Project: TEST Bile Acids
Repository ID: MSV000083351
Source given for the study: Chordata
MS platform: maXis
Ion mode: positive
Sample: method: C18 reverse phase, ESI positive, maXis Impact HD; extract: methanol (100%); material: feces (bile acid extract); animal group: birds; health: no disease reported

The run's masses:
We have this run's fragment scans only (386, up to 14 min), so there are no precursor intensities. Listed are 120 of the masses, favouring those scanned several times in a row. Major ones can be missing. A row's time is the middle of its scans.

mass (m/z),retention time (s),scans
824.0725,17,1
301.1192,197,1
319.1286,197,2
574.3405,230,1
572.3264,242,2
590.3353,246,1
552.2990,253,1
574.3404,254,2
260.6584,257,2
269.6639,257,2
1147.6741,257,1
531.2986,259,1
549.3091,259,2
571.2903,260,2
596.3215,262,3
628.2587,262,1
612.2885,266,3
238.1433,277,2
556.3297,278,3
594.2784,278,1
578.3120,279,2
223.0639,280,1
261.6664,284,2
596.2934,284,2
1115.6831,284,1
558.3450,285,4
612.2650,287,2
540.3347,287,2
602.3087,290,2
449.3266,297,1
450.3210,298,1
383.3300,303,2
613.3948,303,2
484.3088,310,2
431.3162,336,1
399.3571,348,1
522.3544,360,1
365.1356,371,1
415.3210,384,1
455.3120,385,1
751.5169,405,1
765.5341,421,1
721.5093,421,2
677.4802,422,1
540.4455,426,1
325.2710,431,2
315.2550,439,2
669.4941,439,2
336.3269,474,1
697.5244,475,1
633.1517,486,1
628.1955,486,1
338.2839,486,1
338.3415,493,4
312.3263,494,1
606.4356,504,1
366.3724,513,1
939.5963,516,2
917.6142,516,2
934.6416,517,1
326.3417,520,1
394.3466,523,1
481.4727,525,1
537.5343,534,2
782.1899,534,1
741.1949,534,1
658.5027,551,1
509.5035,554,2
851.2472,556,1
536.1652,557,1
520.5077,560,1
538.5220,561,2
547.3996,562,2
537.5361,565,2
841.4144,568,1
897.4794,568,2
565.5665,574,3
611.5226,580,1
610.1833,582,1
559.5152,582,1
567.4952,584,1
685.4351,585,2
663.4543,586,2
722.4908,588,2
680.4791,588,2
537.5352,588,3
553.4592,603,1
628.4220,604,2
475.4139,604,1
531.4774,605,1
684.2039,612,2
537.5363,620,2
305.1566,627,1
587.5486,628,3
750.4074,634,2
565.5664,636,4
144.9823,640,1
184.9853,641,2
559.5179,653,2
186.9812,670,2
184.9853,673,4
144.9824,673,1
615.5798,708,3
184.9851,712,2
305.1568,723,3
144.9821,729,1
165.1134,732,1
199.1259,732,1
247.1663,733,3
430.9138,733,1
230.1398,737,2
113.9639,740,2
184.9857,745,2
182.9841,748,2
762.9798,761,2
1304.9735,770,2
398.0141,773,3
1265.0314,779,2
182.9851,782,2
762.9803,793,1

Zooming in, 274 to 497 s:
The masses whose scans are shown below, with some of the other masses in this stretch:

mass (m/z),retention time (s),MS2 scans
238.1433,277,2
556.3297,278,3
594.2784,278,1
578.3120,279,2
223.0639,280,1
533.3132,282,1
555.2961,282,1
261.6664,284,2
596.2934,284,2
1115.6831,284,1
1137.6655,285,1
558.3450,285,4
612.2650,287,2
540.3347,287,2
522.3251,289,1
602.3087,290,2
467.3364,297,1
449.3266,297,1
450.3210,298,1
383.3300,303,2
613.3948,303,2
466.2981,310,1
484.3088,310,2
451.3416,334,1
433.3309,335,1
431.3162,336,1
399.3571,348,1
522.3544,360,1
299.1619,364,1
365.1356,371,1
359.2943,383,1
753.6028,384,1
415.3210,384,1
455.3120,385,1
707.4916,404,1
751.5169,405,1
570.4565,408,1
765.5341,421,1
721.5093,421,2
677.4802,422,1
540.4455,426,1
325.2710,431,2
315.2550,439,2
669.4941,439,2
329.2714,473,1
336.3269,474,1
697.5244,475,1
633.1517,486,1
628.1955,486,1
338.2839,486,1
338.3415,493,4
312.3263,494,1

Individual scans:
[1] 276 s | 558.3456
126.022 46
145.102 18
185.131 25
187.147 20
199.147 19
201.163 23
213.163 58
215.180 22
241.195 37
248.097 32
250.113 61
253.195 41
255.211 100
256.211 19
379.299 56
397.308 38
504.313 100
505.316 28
Tentatively CC(CCCC(C)C1CCC2C3C(O)CC4CC(O)CCC4(C)C3CC(O)C12C)C(=O)NCCS(=O)(=O)O or a related isomer (C29H51NO7S, [M+H]+).
Peak formulas, by exact mass: 126.022: C2H8NO3S+ | 145.102: C11H13+ | 185.131: C14H17+ | 187.147: C14H19+ | 199.147: C15H19+ | 201.163: C15H21+ | 213.163: C16H21+ | 215.180: C16H23+ | 241.195: C18H25+ | 253.195: C19H25+ | 255.211: C19H27+ | 379.299: C27H39O+ | 504.313: C29H46NO4S+ (3 H2O lost)
Structure candidates for C29H51NO7S [M+H]+, most likely first: 27% CC(CCCC(C)C1CCC2C3C(O)CC4CC(O)CCC4(C)C3CC(O)C12C)C(=O)NCCS(=O)(=O)O | 6% CC(CCCC(C)C1C(O)CC2C3C(O)CC4CC(O)CCC4(C)C3CCC21C)C(=O)NCCS(=O)(=O)O (in silico) | 5% CC(CCCC(C)C1CCC2C3C(O)CC4CC(O)CC(O)C4(C)C3CCC12C)C(=O)NCCS(=O)(=O)O | 62% not listed

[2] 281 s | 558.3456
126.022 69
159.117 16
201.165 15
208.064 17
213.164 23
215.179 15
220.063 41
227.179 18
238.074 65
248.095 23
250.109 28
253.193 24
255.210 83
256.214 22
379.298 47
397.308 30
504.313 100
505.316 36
The ion is C29H52NO7S+. Likely class: Steroids and steroid derivatives.
Peak formulas, by exact mass: 126.022: C2H8NO3S+ | 159.117: C12H15+ | 201.165: C15H21+ | 208.064: C7H14NO4S+ | 213.164: C16H21+ | 215.179: C16H23+ | 220.063: C8H14NO4S+ | 227.179: C17H23+ | 238.074: C8H16NO5S+ | 248.095: C10H18NO4S+ | 255.210: C19H27+ | 379.298: C27H39O+ | 504.313: C29H46NO4S+ (3 H2O lost)

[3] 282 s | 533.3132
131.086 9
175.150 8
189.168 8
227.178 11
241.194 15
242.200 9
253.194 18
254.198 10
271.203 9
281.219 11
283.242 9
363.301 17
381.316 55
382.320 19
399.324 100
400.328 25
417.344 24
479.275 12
The ion is C27H49O8S+. This scan alone may not settle the call. Much of the strong signal is not assigned to this ion.

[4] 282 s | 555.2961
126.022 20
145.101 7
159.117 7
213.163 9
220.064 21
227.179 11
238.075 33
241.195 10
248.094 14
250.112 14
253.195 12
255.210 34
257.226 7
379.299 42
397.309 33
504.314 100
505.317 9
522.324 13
The ion is C27H48NaO8S+. This scan alone may not settle the call.

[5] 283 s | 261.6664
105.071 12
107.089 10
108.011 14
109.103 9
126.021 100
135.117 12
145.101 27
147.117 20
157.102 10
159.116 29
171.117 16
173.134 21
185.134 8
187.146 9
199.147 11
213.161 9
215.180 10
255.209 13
Not annotated.

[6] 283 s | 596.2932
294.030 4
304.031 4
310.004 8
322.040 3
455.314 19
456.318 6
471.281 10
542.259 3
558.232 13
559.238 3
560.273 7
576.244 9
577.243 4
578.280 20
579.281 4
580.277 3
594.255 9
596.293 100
Losses from the precursor: 2 H2O to 560.273.

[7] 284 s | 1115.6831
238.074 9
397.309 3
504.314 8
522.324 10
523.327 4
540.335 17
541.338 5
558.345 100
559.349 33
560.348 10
Comes out with scan 1, and together they fit one molecule, C29H51NO7S, as [M+H]+ there and [2M+H]+ here. The ion is then C58H103N2O14S2+.

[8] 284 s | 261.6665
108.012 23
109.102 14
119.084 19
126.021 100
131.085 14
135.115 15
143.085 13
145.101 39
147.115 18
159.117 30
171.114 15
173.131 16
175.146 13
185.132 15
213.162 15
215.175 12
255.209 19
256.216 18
Unknown.

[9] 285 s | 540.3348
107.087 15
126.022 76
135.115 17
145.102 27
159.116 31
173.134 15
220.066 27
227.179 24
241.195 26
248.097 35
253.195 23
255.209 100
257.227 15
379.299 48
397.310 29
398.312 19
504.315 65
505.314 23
Appears at about the same time as scan 1, and together they fit one molecule, C29H51NO7S, as [M+H]+ there and [M+H-H2O]+ here. The ion is then C29H50NO6S+.
Peak formulas, by exact mass: 126.022: C2H8NO3S+ | 145.102: C11H13+ | 159.116: C12H15+ | 227.179: C17H23+ | 241.195: C18H25+ | 253.195: C19H25+ | 257.227: C19H29+ | 379.299: C27H39O+ | 397.310: C27H41O2+ | 504.315: C29H46NO4S+ (2 H2O lost)
Structure candidates for C29H51NO7S [M+H-H2O]+, most likely first: 25% CC(CCCC(C)C1CCC2C3C(O)CC4CC(O)CCC4(C)C3CC(O)C12C)C(=O)NCCS(=O)(=O)O | 75% not listed

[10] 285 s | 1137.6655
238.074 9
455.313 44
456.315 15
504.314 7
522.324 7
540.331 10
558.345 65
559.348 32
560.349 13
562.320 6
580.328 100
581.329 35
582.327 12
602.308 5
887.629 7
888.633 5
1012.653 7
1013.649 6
Appears at about the same time as scan 1, and together they fit one molecule, C29H51NO7S, as [M+H]+ there and [2M+Na]+ here. So this ion is probably C58H102N2NaO14S2+.

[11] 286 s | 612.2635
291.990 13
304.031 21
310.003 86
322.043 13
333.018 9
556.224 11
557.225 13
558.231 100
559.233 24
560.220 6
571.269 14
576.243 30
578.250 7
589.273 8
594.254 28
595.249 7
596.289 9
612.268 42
Best formula C31H35F2N5O6 as [M+H]+; not identified further.
Peak formulas, by exact mass: 556.224: C29H32F2N3O6+ (C2H4N2 lost) | 557.225: C31H29F2N5O3+• | 558.231: C31H30F2N5O3+ (3 H2O lost) | 576.243: C31H32F2N5O4+ (2 H2O lost) | 594.254: C31H34F2N5O5+ (H2O lost) | 612.268: precursor

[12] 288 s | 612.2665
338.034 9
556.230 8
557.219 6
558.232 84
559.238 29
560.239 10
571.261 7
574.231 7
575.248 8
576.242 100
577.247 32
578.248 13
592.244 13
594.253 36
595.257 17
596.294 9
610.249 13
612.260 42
Tentative formulas, best first: C29H42NO13+, score 0.61. Under C29H42NO13+: assigned ions: 594.253 C29H40NO12+, 576.242 C29H38NO11+, 558.232 C29H36NO10+, 338.034 C10H12NO12+.

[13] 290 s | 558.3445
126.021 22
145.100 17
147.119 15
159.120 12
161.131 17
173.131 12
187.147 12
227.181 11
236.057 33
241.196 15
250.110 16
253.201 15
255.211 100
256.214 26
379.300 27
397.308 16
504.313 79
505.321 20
Ion C29H52NO7S+, likely [M+H]+ of C29H51NO7S; structure open. Likely class: Steroids and steroid derivatives.
Peak formulas, by exact mass: 126.021: C2H8NO3S+ | 147.119: C8H19S+ | 159.120: C9H19S+ | 250.110: C10H20NO4S+ | 255.211: C19H27+ | 379.300: C27H39O+ | 504.313: C29H46NO4S+ (3 H2O lost) | 505.321: C26H49O7S+ (C3H3N lost)
Structure candidates for C29H51NO7S [M+H]+, most likely first: 8% CC(CCC(O)C(C)C1CCC2C3CCC4CC(O)CCC4(C)C3CC(O)C12C)C(=O)NCCS(=O)(=O)O (in silico) | 7% CC(CCCC(C)C1CCC2C3C(O)CC4CC(O)CCC4(C)C3CC(O)C12C)C(=O)NCCS(=O)(=O)O | 85% not listed

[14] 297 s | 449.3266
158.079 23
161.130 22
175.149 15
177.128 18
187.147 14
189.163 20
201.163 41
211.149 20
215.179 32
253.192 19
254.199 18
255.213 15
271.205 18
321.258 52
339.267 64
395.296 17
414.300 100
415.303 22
Tentative composition C27H45O5+.

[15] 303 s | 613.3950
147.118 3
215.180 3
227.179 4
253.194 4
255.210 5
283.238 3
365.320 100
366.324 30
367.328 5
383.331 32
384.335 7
The ion is C33H57O10+. This scan alone may not settle the call. Much of the strong signal is not assigned to this ion.

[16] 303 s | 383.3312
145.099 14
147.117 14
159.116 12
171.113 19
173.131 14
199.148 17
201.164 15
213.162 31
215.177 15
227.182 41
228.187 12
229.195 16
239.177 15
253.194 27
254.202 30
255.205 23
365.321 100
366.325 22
Ion C27H43O+, likely [M+H-2H2O]+ of C27H46O3; structure open. Likely class: Steroids and steroid derivatives. This scan alone may not settle the call.
Peak formulas, by exact mass: 147.117: C11H15+ | 159.116: C12H15+ | 199.148: C15H19+ | 201.164: C15H21+ | 229.195: C17H25+ | 253.194: C19H25+ | 254.202: C19H26+• | 365.321: C27H41+ (H2O lost)

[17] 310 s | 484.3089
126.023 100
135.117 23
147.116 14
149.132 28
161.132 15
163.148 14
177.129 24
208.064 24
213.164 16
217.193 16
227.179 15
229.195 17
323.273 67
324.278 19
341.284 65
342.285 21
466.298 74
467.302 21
Level 2: Taurolithocholic acid | C26H45NO5S | [M+H]+ | CC(CCC(=O)NCCS(=O)(=O)O)C1CCC2C3CCC4CC(O)CCC4(C)C3CCC12C.
Peak formulas, by exact mass: 126.023: C2H8NO3S+ | 135.117: C10H15+ | 149.132: C11H17+ | 161.132: C12H17+ | 163.148: C12H19+ | 208.064: C7H14NO4S+ (piece *C(C)CCC(=O)NCCS(=O)(=O)O) | 213.164: C16H21+ | 227.179: C17H23+ | 229.195: C17H25+ | 323.273: C24H35+ | 341.284: C24H37O+ | 466.298: C26H44NO4S+ (H2O lost)

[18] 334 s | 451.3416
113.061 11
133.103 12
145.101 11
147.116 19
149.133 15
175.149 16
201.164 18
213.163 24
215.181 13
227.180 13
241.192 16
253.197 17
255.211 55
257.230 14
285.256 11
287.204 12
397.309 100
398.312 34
Ion C27H47O5+, likely [M+H]+ of C27H46O5; structure open.

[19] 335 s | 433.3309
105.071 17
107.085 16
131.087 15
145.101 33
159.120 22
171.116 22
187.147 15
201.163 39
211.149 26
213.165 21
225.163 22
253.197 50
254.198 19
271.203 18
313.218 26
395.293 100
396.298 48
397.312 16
The ion is C27H45O4+.

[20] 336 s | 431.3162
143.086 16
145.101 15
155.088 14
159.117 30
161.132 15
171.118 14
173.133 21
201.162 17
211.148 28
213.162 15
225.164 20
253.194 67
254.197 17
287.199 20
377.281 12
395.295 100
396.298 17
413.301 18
Losses from the precursor: 2 H2O to 395.295. Fragments with one fitting formula: 159.117 C12H15+, 145.101 C11H13+.

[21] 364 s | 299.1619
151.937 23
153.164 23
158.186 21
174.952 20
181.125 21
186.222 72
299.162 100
Tentative composition C17H24NaO3+.

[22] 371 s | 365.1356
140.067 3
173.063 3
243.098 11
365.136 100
Tentative composition C20H22NaO5+.
Peak formulas, by exact mass: 243.098: C13H16NaO3+ | 365.136: precursor

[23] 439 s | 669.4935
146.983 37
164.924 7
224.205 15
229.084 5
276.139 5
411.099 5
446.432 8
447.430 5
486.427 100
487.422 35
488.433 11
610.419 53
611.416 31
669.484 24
Ion C35H71N2NaO6P+, likely [M+Na]+ of C35H71N2O6P; structure open. Likely class: Sphingolipids.
Peak formulas, by exact mass: 146.983: C2H5NaO4P+ | 446.432: C28H57NNaO+ | 486.427: C30H57NNaO2+ | 487.422: C29H56N2NaO2+ | 610.419: C32H62NNaO6P+ (C3H9N lost) | 611.416: C31H61N2NaO6P+ (C4H10 lost)

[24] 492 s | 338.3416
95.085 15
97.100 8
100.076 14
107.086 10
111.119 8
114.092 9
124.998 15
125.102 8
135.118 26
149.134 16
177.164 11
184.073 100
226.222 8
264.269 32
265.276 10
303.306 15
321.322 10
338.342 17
Losses from the precursor: H2O + NH3 to 303.306. Fragments with one fitting formula: 107.086 C8H11+, 100.076 C5H10NO+, 95.085 C7H11+.

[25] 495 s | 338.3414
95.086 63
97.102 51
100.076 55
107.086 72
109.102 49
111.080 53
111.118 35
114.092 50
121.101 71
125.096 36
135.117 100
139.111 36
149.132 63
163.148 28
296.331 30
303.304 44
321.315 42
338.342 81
Ion C22H44NO+, likely [M+H]+ of C22H43NO; structure open. Likely class: Fatty Acyls.
Peak formulas, by exact mass: 95.086: C7H11+ | 97.102: C7H13+ | 100.076: C5H10NO+ | 107.086: C8H11+ | 109.102: C8H13+ | 111.080: C7H11O+ | 111.118: C8H15+ | 114.092: C6H12NO+ | 121.101: C9H13+ | 125.096: C8H13O+ | 135.117: C10H15+ | 139.111: C9H15O+ | 149.132: C11H17+ | 163.148: C12H19+ | 296.331: C20H42N+ (C2H2O lost) | 303.304: C22H39+ (H2O + NH3 lost) | 321.315: C22H41O+ (NH3 lost) | 338.342: precursor

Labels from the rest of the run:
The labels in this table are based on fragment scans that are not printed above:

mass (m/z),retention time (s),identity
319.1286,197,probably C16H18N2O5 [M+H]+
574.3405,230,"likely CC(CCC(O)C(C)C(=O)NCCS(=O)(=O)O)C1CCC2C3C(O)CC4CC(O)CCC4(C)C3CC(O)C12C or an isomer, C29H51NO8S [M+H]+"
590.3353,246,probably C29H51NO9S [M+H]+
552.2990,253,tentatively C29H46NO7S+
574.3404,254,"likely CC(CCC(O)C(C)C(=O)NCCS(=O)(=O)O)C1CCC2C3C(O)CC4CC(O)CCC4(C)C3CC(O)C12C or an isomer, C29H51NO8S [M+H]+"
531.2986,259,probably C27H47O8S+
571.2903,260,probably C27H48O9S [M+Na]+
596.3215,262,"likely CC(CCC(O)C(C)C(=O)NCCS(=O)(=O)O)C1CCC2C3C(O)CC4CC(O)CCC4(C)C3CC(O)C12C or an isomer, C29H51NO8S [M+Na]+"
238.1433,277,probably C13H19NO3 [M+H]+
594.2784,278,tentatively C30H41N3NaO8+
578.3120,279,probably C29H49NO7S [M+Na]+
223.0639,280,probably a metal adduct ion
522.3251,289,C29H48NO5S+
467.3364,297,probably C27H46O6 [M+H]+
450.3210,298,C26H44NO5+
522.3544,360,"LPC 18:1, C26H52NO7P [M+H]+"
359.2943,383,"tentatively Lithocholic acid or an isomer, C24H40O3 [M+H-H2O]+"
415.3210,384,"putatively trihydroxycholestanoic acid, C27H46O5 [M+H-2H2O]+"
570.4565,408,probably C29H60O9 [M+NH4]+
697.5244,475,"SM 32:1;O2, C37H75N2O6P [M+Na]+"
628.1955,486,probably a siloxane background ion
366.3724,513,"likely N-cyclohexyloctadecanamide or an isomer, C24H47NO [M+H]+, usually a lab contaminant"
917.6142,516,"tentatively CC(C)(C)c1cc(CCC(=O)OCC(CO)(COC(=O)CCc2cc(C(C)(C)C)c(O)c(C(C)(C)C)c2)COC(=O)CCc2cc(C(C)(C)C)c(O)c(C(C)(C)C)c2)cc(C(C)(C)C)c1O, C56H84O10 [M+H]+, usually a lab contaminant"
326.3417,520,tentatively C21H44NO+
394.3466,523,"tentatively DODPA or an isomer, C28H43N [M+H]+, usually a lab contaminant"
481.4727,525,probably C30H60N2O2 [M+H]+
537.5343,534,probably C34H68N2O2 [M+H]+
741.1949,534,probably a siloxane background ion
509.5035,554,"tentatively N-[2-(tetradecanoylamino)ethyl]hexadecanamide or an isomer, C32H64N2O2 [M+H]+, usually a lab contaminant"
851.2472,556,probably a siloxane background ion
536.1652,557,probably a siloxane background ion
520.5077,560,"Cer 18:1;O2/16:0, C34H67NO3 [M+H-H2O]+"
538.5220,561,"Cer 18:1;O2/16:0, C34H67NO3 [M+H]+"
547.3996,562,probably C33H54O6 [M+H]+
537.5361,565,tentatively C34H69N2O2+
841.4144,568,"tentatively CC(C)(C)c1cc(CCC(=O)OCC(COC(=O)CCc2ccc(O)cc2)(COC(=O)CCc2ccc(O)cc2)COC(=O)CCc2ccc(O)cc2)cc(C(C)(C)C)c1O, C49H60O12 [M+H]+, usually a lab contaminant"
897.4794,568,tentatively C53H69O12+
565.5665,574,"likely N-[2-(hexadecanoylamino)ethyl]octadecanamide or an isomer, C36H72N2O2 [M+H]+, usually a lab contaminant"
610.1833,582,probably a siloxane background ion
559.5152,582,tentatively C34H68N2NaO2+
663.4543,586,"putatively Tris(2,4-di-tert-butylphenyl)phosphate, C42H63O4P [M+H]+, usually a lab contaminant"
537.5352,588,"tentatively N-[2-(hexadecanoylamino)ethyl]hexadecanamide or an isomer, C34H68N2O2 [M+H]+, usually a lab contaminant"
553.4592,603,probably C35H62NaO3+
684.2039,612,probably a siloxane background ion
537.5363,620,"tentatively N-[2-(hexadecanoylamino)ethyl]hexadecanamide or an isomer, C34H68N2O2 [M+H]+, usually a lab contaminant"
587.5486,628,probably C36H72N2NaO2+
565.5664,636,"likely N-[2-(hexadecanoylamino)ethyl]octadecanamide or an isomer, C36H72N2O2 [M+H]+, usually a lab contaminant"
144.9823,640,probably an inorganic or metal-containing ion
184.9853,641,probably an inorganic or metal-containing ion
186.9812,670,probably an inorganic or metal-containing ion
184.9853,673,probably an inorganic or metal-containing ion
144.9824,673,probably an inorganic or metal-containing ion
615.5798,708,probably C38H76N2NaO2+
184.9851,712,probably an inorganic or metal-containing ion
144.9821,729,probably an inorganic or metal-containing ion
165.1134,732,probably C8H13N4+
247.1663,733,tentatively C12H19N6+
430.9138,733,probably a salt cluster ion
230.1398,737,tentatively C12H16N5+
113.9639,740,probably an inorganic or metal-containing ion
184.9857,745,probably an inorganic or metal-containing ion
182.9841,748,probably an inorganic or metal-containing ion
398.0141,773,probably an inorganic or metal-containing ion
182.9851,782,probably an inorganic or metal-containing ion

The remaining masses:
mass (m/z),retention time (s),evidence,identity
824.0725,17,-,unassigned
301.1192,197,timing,probably [M+H-H2O]+ of the molecule that gives 319.1286 (C16H18N2O5)
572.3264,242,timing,probably [M+H-H2O]+ of the molecule that gives 590.3353 (C29H51NO9S)
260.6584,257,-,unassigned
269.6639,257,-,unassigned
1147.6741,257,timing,probably [2M+H]+ of the molecule that gives 574.3404 (C29H51NO8S)
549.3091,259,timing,probably [M+H]+ of the molecule that gives 571.2903 (C27H48O9S)
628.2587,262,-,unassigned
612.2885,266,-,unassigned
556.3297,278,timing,probably [M+H]+ of the molecule that gives 578.3120 (C29H49NO7S)
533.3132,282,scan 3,probably C27H49O8S+ (the spectrum may be mixed)
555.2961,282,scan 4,probably C27H48NaO8S+
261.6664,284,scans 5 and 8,unassigned
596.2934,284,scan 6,unassigned
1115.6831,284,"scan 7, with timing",probably [2M+H]+ of the molecule that gives 558.3450 (C29H51NO7S)
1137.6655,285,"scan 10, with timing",probably [2M+Na]+ of the molecule that gives 558.3450 (C29H51NO7S)
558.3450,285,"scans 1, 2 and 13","tentatively CC(CCCC(C)C1CCC2C3C(O)CC4CC(O)CCC4(C)C3CC(O)C12C)C(=O)NCCS(=O)(=O)O or an isomer, C29H51NO7S [M+H]+"
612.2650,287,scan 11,probably C31H35F2N5O6 [M+H]+
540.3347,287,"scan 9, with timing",probably [M+H-H2O]+ of the molecule that gives 558.3450 (C29H51NO7S)
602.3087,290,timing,probably [M+2Na-H]+ of the molecule that gives 558.3450 (C29H51NO7S)
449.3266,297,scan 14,tentatively C27H45O5+
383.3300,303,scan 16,probably C27H46O3 [M+H-2H2O]+
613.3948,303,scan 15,probably C33H57O10+ (the spectrum may be mixed)
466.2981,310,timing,probably [M+H-H2O]+ of the molecule that gives 484.3088 (putatively Taurolithocholic acid)
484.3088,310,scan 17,"putatively Taurolithocholic acid, C26H45NO5S [M+H]+"
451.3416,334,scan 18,probably C27H46O5 [M+H]+
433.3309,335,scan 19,probably C27H45O4+
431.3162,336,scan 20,unassigned
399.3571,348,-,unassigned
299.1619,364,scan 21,tentatively C17H24NaO3+
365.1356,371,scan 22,tentatively C20H22NaO5+
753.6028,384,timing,probably [2M+H]+ of the molecule that gives 359.2943 (tentatively Lithocholic acid or an isomer)
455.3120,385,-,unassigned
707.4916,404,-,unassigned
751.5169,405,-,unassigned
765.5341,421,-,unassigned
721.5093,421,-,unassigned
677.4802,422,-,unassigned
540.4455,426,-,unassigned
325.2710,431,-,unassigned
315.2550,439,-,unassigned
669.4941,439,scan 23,probably C35H71N2O6P [M+Na]+
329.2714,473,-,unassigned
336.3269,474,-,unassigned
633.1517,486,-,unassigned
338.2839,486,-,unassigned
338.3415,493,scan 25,probably C22H43NO [M+H]+
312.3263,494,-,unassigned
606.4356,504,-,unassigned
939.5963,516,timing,"probably [M+Na]+ of the molecule that gives 917.6142 (C56H84O10), usually a lab contaminant"
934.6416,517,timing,"probably [M+NH4]+ of the molecule that gives 917.6142 (C56H84O10), usually a lab contaminant"
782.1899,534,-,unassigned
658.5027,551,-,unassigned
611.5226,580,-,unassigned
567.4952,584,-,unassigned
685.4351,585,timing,"probably [M+Na]+ of the molecule that gives 663.4543 (putatively Tris(2,4-di-tert-butylphenyl)phosphate), usually a lab contaminant"
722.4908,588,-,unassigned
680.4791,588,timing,"probably [M+NH4]+ of the molecule that gives 663.4543 (putatively Tris(2,4-di-tert-butylphenyl)phosphate), usually a lab contaminant"
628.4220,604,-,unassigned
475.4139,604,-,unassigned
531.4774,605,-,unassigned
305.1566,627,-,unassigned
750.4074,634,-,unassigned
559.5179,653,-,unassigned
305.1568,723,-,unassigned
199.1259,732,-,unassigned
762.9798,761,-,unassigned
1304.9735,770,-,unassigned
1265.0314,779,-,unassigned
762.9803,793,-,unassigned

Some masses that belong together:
- At 197 s, 2 masses probably come from one molecule, C16H18N2O5: 319.1286 [M+H]+ and 301.1192 [M+H-H2O]+.
- At 246 s, 2 masses probably come from one molecule, C29H51NO9S: 590.3353 [M+H]+ and 572.3264 [M+H-H2O]+.
- At 254 s, 2 masses probably come from one molecule, likely CC(CCC(O)C(C)C(=O)NCCS(=O)(=O)O)C1CCC2C3C(O)CC4CC(O)CCC4(C)C3CC(O)C12C or an isomer (C29H51NO8S): 574.3404 [M+H]+ and 1147.6741 [2M+H]+.
- At 260 s, 2 masses probably come from one molecule, C27H48O9S: 571.2903 [M+Na]+ and 549.3091 [M+H]+.
- At 279 s, 2 masses probably come from one molecule, C29H49NO7S: 578.3120 [M+Na]+ and 556.3297 [M+H]+.
- At 285 s, 5 masses probably come from one molecule, tentatively CC(CCCC(C)C1CCC2C3C(O)CC4CC(O)CCC4(C)C3CC(O)C12C)C(=O)NCCS(=O)(=O)O or an isomer (C29H51NO7S): 558.3450 [M+H]+, 540.3347 [M+H-H2O]+, 602.3087 [M+2Na-H]+, 1115.6831 [2M+H]+ and 1137.6655 [2M+Na]+.
- At 310 s, 2 masses probably come from one molecule, putatively Taurolithocholic acid (C26H45NO5S): 484.3088 [M+H]+ and 466.2981 [M+H-H2O]+.
- At 383 s, 2 masses probably come from one molecule, tentatively Lithocholic acid or an isomer (C24H40O3): 359.2943 [M+H-H2O]+ and 753.6028 [2M+H]+.
- At 516 s, 3 masses probably come from one molecule, tentatively CC(C)(C)c1cc(CCC(=O)OCC(CO)(COC(=O)CCc2cc(C(C)(C)C)c(O)c(C(C)(C)C)c2)COC(=O)CCc2cc(C(C)(C)C)c(O)c(C(C)(C)C)c2)cc(C(C)(C)C)c1O (C56H84O10), usually a lab contaminant: 917.6142 [M+H]+, 939.5963 [M+Na]+ and 934.6416 [M+NH4]+.
- At 586 s, 3 masses probably come from one molecule, putatively Tris(2,4-di-tert-butylphenyl)phosphate (C42H63O4P), usually a lab contaminant: 663.4543 [M+H]+, 685.4351 [M+Na]+ and 680.4791 [M+NH4]+.